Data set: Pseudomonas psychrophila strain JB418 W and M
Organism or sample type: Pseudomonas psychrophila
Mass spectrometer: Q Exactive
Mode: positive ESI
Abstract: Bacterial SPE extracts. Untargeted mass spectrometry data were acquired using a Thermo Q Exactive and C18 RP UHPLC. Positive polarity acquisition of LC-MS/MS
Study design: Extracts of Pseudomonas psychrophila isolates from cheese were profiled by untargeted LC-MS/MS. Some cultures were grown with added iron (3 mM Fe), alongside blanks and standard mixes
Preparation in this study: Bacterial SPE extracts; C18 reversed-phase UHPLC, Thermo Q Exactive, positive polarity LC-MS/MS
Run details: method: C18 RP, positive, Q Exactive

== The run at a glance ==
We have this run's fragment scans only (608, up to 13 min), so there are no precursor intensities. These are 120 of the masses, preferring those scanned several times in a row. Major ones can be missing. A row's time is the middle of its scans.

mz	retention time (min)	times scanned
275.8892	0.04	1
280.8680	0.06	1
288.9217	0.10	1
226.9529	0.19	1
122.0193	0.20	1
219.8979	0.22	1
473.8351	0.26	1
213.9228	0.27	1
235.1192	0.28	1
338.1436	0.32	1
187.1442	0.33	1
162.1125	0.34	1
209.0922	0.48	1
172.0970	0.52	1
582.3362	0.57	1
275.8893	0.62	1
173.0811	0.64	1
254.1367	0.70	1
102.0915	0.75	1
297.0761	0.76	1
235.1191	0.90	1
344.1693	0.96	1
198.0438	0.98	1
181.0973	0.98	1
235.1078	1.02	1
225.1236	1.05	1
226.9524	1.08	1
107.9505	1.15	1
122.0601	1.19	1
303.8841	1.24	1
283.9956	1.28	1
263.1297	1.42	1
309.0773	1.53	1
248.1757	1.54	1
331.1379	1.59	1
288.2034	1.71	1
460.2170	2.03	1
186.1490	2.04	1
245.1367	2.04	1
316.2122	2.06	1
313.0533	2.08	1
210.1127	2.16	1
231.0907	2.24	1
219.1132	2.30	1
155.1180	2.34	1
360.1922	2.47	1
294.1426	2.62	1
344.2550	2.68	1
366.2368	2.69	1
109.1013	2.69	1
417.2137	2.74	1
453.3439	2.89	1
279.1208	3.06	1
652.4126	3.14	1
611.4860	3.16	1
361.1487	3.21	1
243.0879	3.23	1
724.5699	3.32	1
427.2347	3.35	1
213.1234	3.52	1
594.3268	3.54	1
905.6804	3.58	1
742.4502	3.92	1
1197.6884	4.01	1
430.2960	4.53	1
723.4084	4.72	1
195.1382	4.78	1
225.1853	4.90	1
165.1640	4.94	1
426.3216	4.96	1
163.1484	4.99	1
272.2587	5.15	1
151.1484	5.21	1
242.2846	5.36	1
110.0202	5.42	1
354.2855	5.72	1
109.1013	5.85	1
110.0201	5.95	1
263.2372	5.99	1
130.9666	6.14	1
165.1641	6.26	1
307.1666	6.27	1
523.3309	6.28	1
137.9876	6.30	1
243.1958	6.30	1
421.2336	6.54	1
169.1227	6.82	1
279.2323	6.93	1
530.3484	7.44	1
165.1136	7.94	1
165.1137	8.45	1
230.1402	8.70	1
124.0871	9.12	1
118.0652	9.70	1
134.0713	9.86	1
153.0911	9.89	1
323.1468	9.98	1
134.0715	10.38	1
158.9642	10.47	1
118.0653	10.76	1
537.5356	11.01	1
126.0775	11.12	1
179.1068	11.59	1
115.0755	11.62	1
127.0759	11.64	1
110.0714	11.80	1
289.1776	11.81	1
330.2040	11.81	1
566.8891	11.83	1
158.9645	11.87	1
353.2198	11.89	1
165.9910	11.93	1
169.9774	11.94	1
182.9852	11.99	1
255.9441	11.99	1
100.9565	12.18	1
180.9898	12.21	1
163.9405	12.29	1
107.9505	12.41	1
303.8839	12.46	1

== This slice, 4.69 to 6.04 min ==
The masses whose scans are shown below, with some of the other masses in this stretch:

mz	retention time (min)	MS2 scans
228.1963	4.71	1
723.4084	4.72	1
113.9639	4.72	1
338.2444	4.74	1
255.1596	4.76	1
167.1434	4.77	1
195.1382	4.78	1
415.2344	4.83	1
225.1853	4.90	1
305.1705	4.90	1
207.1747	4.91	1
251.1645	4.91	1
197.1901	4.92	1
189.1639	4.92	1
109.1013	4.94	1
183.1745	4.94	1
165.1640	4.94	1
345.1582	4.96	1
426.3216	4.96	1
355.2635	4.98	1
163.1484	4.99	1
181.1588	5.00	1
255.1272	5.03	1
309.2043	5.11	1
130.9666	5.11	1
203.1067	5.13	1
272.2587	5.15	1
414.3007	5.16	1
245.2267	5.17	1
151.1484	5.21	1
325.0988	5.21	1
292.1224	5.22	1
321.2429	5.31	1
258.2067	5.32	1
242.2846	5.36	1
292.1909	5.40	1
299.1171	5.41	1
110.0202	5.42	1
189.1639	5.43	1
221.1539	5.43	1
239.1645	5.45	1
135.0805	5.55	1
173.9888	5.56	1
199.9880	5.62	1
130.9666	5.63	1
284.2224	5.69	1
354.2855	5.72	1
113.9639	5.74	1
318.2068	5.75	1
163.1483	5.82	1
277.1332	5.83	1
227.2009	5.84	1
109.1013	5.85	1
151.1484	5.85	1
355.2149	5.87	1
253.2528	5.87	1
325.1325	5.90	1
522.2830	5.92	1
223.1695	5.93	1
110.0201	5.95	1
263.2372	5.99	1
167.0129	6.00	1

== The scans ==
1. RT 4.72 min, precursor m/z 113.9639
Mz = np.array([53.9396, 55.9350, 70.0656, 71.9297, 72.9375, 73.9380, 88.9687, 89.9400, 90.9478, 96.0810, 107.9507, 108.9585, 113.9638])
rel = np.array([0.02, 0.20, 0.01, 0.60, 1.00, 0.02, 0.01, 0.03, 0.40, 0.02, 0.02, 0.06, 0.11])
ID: Reads as inorganic or metal-containing ion.

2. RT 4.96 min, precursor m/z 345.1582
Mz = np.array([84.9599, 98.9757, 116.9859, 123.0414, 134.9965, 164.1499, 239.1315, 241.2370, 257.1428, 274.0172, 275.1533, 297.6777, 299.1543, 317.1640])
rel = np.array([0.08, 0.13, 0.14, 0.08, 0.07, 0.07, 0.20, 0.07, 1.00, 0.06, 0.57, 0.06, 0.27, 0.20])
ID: Reads as calcium adduct ion (CaC15H29O6+).

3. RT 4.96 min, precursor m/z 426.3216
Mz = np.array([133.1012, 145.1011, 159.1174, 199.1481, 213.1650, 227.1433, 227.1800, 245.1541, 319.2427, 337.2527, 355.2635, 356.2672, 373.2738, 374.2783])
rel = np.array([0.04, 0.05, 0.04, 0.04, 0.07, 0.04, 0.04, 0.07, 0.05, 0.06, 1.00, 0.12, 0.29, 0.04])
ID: [M+NH4]+ of cholic acid (C24H40O5); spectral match. CC(CCC(=O)O)C1CCC2C3C(O)CC4CC(O)CCC4(C)C3CC(O)C12C.
Annotated peaks:
m/z 373.2738 C24H37O3+
m/z 355.2635 C24H35O2+
m/z 337.2527 C24H33O+
m/z 227.1800 C17H23+
m/z 227.1433 C16H19O+
m/z 199.1481 C15H19+
m/z 159.1174 C12H15+
m/z 145.1011 C11H13+
m/z 133.1012 C10H13+

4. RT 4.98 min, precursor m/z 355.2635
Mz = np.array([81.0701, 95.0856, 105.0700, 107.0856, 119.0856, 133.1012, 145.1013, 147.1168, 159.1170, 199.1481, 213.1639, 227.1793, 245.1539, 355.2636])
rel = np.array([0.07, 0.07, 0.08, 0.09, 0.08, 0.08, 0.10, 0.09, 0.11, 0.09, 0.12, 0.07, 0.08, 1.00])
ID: Ion formula C24H35O2+; adduct and structure open. Likely class: Steroids and steroid derivatives.
Annotated peaks:
m/z 355.2636 C24H35O2+ (precursor)
m/z 245.1539 C16H21O2+
m/z 227.1793 C17H23+
m/z 213.1639 C16H21+
m/z 199.1481 C15H19+
m/z 159.1170 C12H15+
m/z 147.1168 C11H15+
m/z 145.1013 C11H13+
m/z 133.1012 C10H13+
m/z 119.0856 C9H11+
m/z 107.0856 C8H11+
m/z 105.0700 C8H9+
m/z 95.0856 C7H11+
m/z 81.0701 C6H9+

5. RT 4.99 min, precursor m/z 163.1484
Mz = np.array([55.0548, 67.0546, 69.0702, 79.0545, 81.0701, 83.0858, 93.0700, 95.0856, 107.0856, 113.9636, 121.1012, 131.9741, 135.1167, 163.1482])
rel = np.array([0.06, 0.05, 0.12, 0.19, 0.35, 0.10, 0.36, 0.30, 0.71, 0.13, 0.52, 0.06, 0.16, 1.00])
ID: Ion formula C12H19+; adduct and structure open.
Annotated peaks:
m/z 163.1482 C12H19+ (precursor)
m/z 135.1167 C10H15+
m/z 121.1012 C9H13+
m/z 107.0856 C8H11+
m/z 95.0856 C7H11+
m/z 93.0700 C7H9+
m/z 83.0858 C6H11+
m/z 81.0701 C6H9+
m/z 79.0545 C6H7+
m/z 69.0702 C5H9+
m/z 67.0546 C5H7+
m/z 55.0548 C4H7+

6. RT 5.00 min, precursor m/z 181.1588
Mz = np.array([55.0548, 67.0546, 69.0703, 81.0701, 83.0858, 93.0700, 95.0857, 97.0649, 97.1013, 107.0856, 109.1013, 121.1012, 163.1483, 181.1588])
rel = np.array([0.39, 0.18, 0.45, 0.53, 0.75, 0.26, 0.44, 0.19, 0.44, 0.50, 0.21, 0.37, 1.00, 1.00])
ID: Ion formula C12H21O+; adduct and structure open.
Annotated peaks:
m/z 181.1588 C12H21O+ (precursor)
m/z 163.1483 C12H19+
m/z 121.1012 C9H13+
m/z 109.1013 C8H13+
m/z 107.0856 C8H11+
m/z 97.1013 C7H13+
m/z 97.0649 C6H9O+
m/z 95.0857 C7H11+
m/z 93.0700 C7H9+
m/z 83.0858 C6H11+
m/z 81.0701 C6H9+
m/z 69.0703 C5H9+
m/z 67.0546 C5H7+
m/z 55.0548 C4H7+

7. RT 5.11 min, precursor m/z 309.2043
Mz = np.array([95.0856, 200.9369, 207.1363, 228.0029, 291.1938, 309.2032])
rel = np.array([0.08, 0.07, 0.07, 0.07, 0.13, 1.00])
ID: Best ion formula, uncertain: C16H30NaO4+.
Annotated peaks:
m/z 309.2032 C16H30NaO4+ (precursor)
m/z 291.1938 C16H28NaO3+
m/z 207.1363 C11H20NaO2+
m/z 95.0856 C7H11+

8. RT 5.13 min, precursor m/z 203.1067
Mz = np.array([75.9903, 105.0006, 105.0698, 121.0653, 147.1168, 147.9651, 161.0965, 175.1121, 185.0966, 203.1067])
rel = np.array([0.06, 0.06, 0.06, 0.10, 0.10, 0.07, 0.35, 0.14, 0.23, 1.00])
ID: Ion formula C13H15O2+; adduct and structure open.
Annotated peaks:
m/z 203.1067 C13H15O2+ (precursor)
m/z 185.0966 C13H13O+
m/z 175.1121 C12H15O+
m/z 161.0965 C11H13O+
m/z 147.1168 C11H15+
m/z 121.0653 C8H9O+
m/z 105.0698 C8H9+

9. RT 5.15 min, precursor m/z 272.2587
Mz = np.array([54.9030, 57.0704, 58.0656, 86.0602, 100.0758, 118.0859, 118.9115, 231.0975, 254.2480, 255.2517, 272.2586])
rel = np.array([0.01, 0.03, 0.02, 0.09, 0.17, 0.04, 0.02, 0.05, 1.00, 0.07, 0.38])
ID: C16H34NO2+; most likely C16H33NO2 as [M+H]+. No structure assigned.
Annotated peaks:
m/z 272.2586 C16H34NO2+ (precursor)
m/z 254.2480 C16H32NO+
m/z 118.0859 C5H12NO2+
m/z 100.0758 C5H10NO+
m/z 86.0602 C4H8NO+
Possible structures for C16H33NO2 [M+H]+ (probability):
CCCCCCCCCCCCN1CCOC(O)C1 (in silico) (0.11)
not listed (0.89)

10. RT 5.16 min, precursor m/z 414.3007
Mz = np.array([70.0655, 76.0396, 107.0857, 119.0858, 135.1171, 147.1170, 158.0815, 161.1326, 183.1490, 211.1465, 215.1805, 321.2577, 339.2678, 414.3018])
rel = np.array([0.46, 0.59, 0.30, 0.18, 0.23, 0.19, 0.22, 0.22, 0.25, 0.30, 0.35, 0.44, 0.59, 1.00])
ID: Ion formula C26H40NO3+; adduct and structure open. Likely class: Steroids and steroid derivatives.
Annotated peaks:
m/z 414.3018 C26H40NO3+ (precursor)
m/z 339.2678 C24H35O+
m/z 321.2577 C24H33+
m/z 215.1805 C16H23+
m/z 161.1326 C12H17+
m/z 158.0815 C7H12NO3+
m/z 147.1170 C11H15+
m/z 135.1171 C10H15+
m/z 119.0858 C9H11+
m/z 107.0857 C8H11+
m/z 76.0396 C2H6NO2+
m/z 70.0655 C4H8N+

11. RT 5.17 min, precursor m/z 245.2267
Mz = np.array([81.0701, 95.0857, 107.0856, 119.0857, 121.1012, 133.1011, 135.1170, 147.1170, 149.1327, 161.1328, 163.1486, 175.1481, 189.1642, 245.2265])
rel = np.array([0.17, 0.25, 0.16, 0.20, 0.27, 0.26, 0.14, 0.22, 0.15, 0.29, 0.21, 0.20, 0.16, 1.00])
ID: Ion formula C18H29+; adduct and structure open.
Annotated peaks:
m/z 245.2265 C18H29+ (precursor)
m/z 189.1642 C14H21+
m/z 175.1481 C13H19+
m/z 163.1486 C12H19+
m/z 161.1328 C12H17+
m/z 149.1327 C11H17+
m/z 147.1170 C11H15+
m/z 135.1170 C10H15+
m/z 133.1011 C10H13+
m/z 121.1012 C9H13+
m/z 119.0857 C9H11+
m/z 107.0856 C8H11+
m/z 95.0857 C7H11+
m/z 81.0701 C6H9+

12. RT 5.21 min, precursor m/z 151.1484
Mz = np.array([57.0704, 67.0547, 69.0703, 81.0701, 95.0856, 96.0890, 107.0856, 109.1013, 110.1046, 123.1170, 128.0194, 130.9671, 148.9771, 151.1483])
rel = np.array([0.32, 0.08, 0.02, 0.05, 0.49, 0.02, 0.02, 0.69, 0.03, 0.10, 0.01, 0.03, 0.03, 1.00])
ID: Ion formula C11H19+; adduct and structure open.
Annotated peaks:
m/z 151.1483 C11H19+ (precursor)
m/z 123.1170 C9H15+
m/z 109.1013 C8H13+
m/z 95.0856 C7H11+
m/z 81.0701 C6H9+
m/z 67.0547 C5H7+
m/z 57.0704 C4H9+

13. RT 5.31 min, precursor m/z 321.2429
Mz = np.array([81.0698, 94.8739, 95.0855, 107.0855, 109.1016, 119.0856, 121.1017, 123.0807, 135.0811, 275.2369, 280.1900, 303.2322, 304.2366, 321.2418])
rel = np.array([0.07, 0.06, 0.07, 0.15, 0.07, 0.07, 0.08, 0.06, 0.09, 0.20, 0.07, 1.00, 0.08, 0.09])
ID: C20H33O3+; most likely C20H32O3 as [M+H]+. No structure assigned.
Annotated peaks:
m/z 321.2418 C20H33O3+ (precursor)
m/z 303.2322 C20H31O2+
m/z 275.2369 C19H31O+
m/z 135.0811 C9H11O+
m/z 123.0807 C8H11O+
m/z 121.1017 C9H13+
m/z 119.0856 C9H11+
m/z 109.1016 C8H13+
m/z 107.0855 C8H11+
m/z 95.0855 C7H11+
m/z 81.0698 C6H9+

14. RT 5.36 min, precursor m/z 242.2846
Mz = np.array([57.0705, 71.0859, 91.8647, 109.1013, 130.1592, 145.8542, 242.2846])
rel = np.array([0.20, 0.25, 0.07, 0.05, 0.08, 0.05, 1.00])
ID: Ion formula C16H36N+; adduct and structure open. Likely class: Organonitrogen compounds.
Annotated peaks:
m/z 242.2846 C16H36N+ (precursor)
m/z 130.1592 C8H20N+
m/z 71.0859 C5H11+
m/z 57.0705 C4H9+

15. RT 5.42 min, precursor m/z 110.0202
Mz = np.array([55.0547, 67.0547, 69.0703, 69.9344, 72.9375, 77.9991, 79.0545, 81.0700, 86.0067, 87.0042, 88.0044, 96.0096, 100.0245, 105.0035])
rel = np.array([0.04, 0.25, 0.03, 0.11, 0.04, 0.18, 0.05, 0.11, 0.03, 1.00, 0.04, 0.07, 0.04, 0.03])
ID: No formula scored well. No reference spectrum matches.

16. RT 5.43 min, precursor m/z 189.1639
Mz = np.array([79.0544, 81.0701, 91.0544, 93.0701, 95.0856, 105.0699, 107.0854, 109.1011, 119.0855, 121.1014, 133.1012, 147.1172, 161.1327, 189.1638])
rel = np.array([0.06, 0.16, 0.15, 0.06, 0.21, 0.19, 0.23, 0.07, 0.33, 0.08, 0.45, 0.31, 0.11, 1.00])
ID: Ion formula C14H21+; adduct and structure open.
Annotated peaks:
m/z 189.1638 C14H21+ (precursor)
m/z 161.1327 C12H17+
m/z 147.1172 C11H15+
m/z 133.1012 C10H13+
m/z 121.1014 C9H13+
m/z 119.0855 C9H11+
m/z 109.1011 C8H13+
m/z 107.0854 C8H11+
m/z 105.0699 C8H9+
m/z 95.0856 C7H11+
m/z 93.0701 C7H9+
m/z 91.0544 C7H7+
m/z 81.0701 C6H9+
m/z 79.0544 C6H7+

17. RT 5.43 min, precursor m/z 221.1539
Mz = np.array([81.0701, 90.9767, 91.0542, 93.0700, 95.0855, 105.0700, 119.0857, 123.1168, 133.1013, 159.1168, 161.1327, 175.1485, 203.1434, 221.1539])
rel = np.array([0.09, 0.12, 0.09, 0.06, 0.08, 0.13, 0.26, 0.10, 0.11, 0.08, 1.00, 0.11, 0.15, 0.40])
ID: Ion formula C14H21O2+; adduct and structure open.
Annotated peaks:
m/z 221.1539 C14H21O2+ (precursor)
m/z 203.1434 C14H19O+
m/z 175.1485 C13H19+
m/z 161.1327 C12H17+
m/z 159.1168 C12H15+
m/z 133.1013 C10H13+
m/z 123.1168 C9H15+
m/z 119.0857 C9H11+
m/z 105.0700 C8H9+
m/z 95.0855 C7H11+
m/z 93.0700 C7H9+
m/z 91.0542 C7H7+
m/z 81.0701 C6H9+

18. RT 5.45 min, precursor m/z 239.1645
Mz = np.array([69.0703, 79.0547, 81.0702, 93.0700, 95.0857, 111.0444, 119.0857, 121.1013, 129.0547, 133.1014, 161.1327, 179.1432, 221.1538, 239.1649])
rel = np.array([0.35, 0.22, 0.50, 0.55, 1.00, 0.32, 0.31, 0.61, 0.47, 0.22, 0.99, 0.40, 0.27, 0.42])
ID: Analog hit: 1-methyl-4-(6-methylhept-5-en-2-yl)-2,3-dioxabicyclo[2.2.2]oct-5-ene | CC(C)=CCCC(C)C12C=CC(C)(CC1)OO2 | [M+H]+ | delta +1.9793 | +O -CH2. Likely C14H22O3, observed as [M+H]+. The formula is firmer than the structure.
Annotated peaks:
m/z 239.1649 C14H23O3+ (precursor)
m/z 221.1538 C14H21O2+
m/z 179.1432 C12H19O+
m/z 161.1327 C12H17+
m/z 133.1014 C10H13+
m/z 121.1013 C9H13+
m/z 119.0857 C9H11+
m/z 95.0857 C7H11+
m/z 93.0700 C7H9+
m/z 81.0702 C6H9+
m/z 79.0547 C6H7+
m/z 69.0703 C5H9+

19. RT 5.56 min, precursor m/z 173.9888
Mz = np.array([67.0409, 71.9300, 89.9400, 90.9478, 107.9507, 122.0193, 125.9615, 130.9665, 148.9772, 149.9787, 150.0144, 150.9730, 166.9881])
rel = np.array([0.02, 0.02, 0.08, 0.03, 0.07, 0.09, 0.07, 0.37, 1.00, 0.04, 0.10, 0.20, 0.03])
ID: Reads as inorganic or metal-containing ion.

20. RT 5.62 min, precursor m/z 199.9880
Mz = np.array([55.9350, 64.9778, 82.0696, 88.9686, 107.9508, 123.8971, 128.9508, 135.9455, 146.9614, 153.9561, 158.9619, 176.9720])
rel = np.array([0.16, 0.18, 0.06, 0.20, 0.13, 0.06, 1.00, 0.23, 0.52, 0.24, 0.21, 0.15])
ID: Reads as inorganic or metal-containing ion.

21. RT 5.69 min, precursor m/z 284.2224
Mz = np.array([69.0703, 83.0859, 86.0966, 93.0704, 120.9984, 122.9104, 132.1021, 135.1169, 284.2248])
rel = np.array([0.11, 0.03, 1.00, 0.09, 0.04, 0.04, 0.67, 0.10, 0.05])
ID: C16H30NO3+; most likely C16H29NO3 as [M+H]+. No structure assigned.
Annotated peaks:
m/z 284.2248 C16H30NO3+ (precursor)
m/z 135.1169 C10H15+
m/z 132.1021 C6H14NO2+
m/z 93.0704 C7H9+
m/z 86.0966 C5H12N+
m/z 69.0703 C5H9+

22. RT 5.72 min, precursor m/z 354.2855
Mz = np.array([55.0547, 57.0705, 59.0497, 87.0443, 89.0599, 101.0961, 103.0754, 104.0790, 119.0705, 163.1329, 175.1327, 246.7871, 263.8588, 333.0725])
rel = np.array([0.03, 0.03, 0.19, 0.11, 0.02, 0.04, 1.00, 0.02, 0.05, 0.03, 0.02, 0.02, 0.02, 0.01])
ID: C17H40NO6+; most likely C17H36O6 as [M+NH4]+. No structure assigned. Likely class: Organooxygen compounds.
Annotated peaks:
m/z 119.0705 C5H11O3+
m/z 103.0754 C5H11O2+
m/z 101.0961 C6H13O+
m/z 87.0443 C4H7O2+
m/z 59.0497 C3H7O+
Possible structures for C17H36O6 [M+NH4]+ (probability):
CCCCOCCOCCOCOCCOCCOCCCC (0.42)
not listed (0.58)

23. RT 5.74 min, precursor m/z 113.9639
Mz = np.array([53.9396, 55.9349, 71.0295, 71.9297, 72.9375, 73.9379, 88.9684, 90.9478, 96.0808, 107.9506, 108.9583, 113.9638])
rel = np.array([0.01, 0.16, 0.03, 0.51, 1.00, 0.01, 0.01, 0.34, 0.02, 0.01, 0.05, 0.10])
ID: Reads as inorganic or metal-containing ion.

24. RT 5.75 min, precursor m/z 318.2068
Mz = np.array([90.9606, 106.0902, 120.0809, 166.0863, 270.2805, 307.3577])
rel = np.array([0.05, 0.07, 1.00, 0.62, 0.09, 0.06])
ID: Ion formula C19H28NO3+; adduct and structure open.
Annotated peaks:
m/z 166.0863 C9H12NO2+
m/z 120.0809 C8H10N+

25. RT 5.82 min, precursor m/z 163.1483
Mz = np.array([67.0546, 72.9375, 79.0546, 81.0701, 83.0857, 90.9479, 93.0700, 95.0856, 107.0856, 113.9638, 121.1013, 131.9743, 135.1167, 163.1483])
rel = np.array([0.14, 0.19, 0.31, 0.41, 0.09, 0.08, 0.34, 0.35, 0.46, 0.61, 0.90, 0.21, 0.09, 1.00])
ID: Ion formula C12H19+; adduct and structure open.
Annotated peaks:
m/z 163.1483 C12H19+ (precursor)
m/z 135.1167 C10H15+
m/z 121.1013 C9H13+
m/z 107.0856 C8H11+
m/z 95.0856 C7H11+
m/z 93.0700 C7H9+
m/z 83.0857 C6H11+
m/z 81.0701 C6H9+
m/z 79.0546 C6H7+
m/z 67.0546 C5H7+

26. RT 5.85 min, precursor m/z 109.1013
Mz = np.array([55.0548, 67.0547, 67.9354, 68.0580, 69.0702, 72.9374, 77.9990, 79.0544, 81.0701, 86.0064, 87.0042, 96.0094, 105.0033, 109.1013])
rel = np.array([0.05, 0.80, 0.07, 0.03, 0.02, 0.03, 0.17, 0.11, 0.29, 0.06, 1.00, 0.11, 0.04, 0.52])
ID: Ion formula C8H13+; adduct and structure open.

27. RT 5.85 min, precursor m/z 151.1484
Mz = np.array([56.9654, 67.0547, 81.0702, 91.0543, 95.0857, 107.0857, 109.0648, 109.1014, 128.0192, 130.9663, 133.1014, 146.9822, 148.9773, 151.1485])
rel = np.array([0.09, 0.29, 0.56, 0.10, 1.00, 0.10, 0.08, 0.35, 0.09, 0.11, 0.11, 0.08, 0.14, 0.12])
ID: Ion formula C11H19+; adduct and structure open.
Annotated peaks:
m/z 151.1485 C11H19+ (precursor)
m/z 109.1014 C8H13+
m/z 107.0857 C8H11+
m/z 95.0857 C7H11+
m/z 81.0702 C6H9+
m/z 67.0547 C5H7+

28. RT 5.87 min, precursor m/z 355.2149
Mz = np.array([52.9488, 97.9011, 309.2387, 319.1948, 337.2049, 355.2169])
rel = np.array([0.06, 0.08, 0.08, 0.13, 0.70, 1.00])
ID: Neutral losses: H2O to 337.2049, 2 H2O to 319.1948. Candidate ion formulas, none certain: C19H32ClN2O2+ 0.15. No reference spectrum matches.

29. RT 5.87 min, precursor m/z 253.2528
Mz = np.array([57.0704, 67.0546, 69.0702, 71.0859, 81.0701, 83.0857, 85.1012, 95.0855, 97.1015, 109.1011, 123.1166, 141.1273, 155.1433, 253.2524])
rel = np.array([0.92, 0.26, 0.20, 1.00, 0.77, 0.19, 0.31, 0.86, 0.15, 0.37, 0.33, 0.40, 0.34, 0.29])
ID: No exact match. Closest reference: stearic acid, CCCCCCCCCCCCCCCCCC(=O)O ([M+H-H2O]+ 267.2682), shifted by -14.0157 (-CH2). That gives C17H33O+. The formula is firmer than the structure.
Annotated peaks:
m/z 253.2524 C17H33O+ (precursor)
m/z 123.1166 C9H15+
m/z 109.1011 C8H13+
m/z 97.1015 C7H13+
m/z 95.0855 C7H11+
m/z 85.1012 C6H13+
m/z 83.0857 C6H11+
m/z 81.0701 C6H9+
m/z 71.0859 C5H11+
m/z 69.0702 C5H9+
m/z 67.0546 C5H7+
m/z 57.0704 C4H9+

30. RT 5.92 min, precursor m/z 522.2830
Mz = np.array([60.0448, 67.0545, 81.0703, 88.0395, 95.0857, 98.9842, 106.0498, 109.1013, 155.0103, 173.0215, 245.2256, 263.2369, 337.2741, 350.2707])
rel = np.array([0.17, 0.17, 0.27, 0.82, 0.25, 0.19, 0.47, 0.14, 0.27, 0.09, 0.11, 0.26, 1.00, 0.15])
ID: A weak lead: LPS 18:2, C24H44NO9P, [M+H]+.
Annotated peaks:
m/z 337.2741 C21H37O3+
m/z 263.2369 C18H31O+
m/z 173.0215 C3H10O6P+
m/z 155.0103 C3H8O5P+
m/z 109.1013 C8H13+
m/z 106.0498 C3H8NO3+
m/z 98.9842 H4O4P+
m/z 95.0857 C7H11+
m/z 88.0395 C3H6NO2+
m/z 81.0703 C6H9+
m/z 67.0545 C5H7+
m/z 60.0448 C2H6NO+

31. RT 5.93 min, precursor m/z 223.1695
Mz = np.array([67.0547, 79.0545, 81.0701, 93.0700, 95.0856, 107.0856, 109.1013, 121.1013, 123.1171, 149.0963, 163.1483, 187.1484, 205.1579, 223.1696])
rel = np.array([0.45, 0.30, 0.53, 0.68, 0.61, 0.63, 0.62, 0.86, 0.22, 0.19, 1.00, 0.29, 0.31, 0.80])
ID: Ion formula C14H23O2+; adduct and structure open.
Annotated peaks:
m/z 223.1696 C14H23O2+ (precursor)
m/z 187.1484 C14H19+
m/z 163.1483 C12H19+
m/z 149.0963 C10H13O+
m/z 123.1171 C9H15+
m/z 121.1013 C9H13+
m/z 109.1013 C8H13+
m/z 107.0856 C8H11+
m/z 95.0856 C7H11+
m/z 93.0700 C7H9+
m/z 81.0701 C6H9+
m/z 79.0545 C6H7+
m/z 67.0547 C5H7+

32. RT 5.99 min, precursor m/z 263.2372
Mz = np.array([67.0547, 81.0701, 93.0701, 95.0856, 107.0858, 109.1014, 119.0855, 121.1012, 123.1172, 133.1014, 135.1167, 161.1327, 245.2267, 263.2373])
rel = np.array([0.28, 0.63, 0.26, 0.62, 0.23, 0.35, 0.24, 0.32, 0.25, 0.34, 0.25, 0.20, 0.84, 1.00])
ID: Ion formula C18H31O+; adduct and structure open. Likely class: Fatty Acyls.
Annotated peaks:
m/z 263.2373 C18H31O+ (precursor)
m/z 245.2267 C18H29+
m/z 161.1327 C12H17+
m/z 135.1167 C10H15+
m/z 133.1014 C10H13+
m/z 123.1172 C9H15+
m/z 121.1012 C9H13+
m/z 119.0855 C9H11+
m/z 109.1014 C8H13+
m/z 107.0858 C8H11+
m/z 95.0856 C7H11+
m/z 93.0701 C7H9+
m/z 81.0701 C6H9+
m/z 67.0547 C5H7+

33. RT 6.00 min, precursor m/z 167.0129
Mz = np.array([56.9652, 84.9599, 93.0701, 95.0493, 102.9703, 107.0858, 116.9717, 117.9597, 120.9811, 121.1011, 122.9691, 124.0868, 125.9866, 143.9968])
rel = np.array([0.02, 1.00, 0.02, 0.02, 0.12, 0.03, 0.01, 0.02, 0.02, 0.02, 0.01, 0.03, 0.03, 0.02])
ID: Reads as calcium adduct ion (CaC5H7N2O2+).

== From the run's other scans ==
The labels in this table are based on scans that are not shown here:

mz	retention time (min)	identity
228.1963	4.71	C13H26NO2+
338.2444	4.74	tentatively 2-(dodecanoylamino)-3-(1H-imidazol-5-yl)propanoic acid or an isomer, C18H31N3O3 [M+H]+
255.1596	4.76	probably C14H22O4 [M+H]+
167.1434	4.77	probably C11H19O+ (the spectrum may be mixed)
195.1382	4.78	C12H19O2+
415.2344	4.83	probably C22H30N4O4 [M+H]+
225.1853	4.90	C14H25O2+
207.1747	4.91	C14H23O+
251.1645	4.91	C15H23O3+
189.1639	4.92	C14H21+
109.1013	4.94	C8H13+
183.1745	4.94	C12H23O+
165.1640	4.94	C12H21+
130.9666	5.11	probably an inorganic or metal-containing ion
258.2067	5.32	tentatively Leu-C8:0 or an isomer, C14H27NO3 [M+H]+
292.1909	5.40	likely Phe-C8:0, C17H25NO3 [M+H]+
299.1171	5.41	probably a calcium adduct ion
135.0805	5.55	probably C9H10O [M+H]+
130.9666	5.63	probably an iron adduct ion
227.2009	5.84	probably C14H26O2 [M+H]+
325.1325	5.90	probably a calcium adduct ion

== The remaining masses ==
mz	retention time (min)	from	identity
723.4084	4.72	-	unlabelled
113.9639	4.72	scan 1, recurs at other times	probably an inorganic or metal-containing ion (perhaps background, or a peak's tail)
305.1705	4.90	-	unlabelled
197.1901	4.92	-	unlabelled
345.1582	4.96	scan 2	probably a calcium adduct ion
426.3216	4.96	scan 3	putatively cholic acid, C24H40O5 [M+NH4]+
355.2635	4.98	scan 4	C24H35O2+
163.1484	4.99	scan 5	C12H19+
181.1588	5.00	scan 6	C12H21O+
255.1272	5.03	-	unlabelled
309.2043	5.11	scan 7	tentatively C16H30NaO4+
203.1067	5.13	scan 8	C13H15O2+
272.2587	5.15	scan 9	probably C16H33NO2 [M+H]+
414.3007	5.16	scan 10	C26H40NO3+
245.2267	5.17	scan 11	C18H29+
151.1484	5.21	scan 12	C11H19+
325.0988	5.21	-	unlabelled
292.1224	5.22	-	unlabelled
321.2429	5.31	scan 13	probably C20H32O3 [M+H]+
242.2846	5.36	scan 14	C16H36N+
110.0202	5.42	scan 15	unlabelled
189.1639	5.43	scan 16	C14H21+
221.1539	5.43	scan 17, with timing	probably [M+H-H2O]+ of the molecule that gives 239.1645 (C14H22O3)
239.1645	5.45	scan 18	probably C14H22O3 [M+H]+
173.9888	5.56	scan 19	probably an inorganic or metal-containing ion
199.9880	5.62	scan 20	probably an inorganic or metal-containing ion
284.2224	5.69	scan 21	probably C16H29NO3 [M+H]+
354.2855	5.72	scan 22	probably C17H36O6 [M+NH4]+
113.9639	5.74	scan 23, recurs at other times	probably an inorganic or metal-containing ion (perhaps background, or a peak's tail)
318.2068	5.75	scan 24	C19H28NO3+
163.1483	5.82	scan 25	C12H19+
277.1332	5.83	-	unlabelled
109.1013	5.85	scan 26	probably C8H13+
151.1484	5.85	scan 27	C11H19+
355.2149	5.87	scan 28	unlabelled
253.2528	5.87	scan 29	C17H33O+
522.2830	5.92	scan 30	tentatively LPS 18:2, C24H44NO9P [M+H]+
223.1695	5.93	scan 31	C14H23O2+
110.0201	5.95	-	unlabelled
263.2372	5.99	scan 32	C18H31O+
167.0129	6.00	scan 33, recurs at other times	probably a calcium adduct ion (perhaps background, or a peak's tail)

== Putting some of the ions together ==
- At 5.45 min, 2 masses probably come from one molecule, C14H22O3: 239.1645 [M+H]+ and 221.1539 [M+H-H2O]+.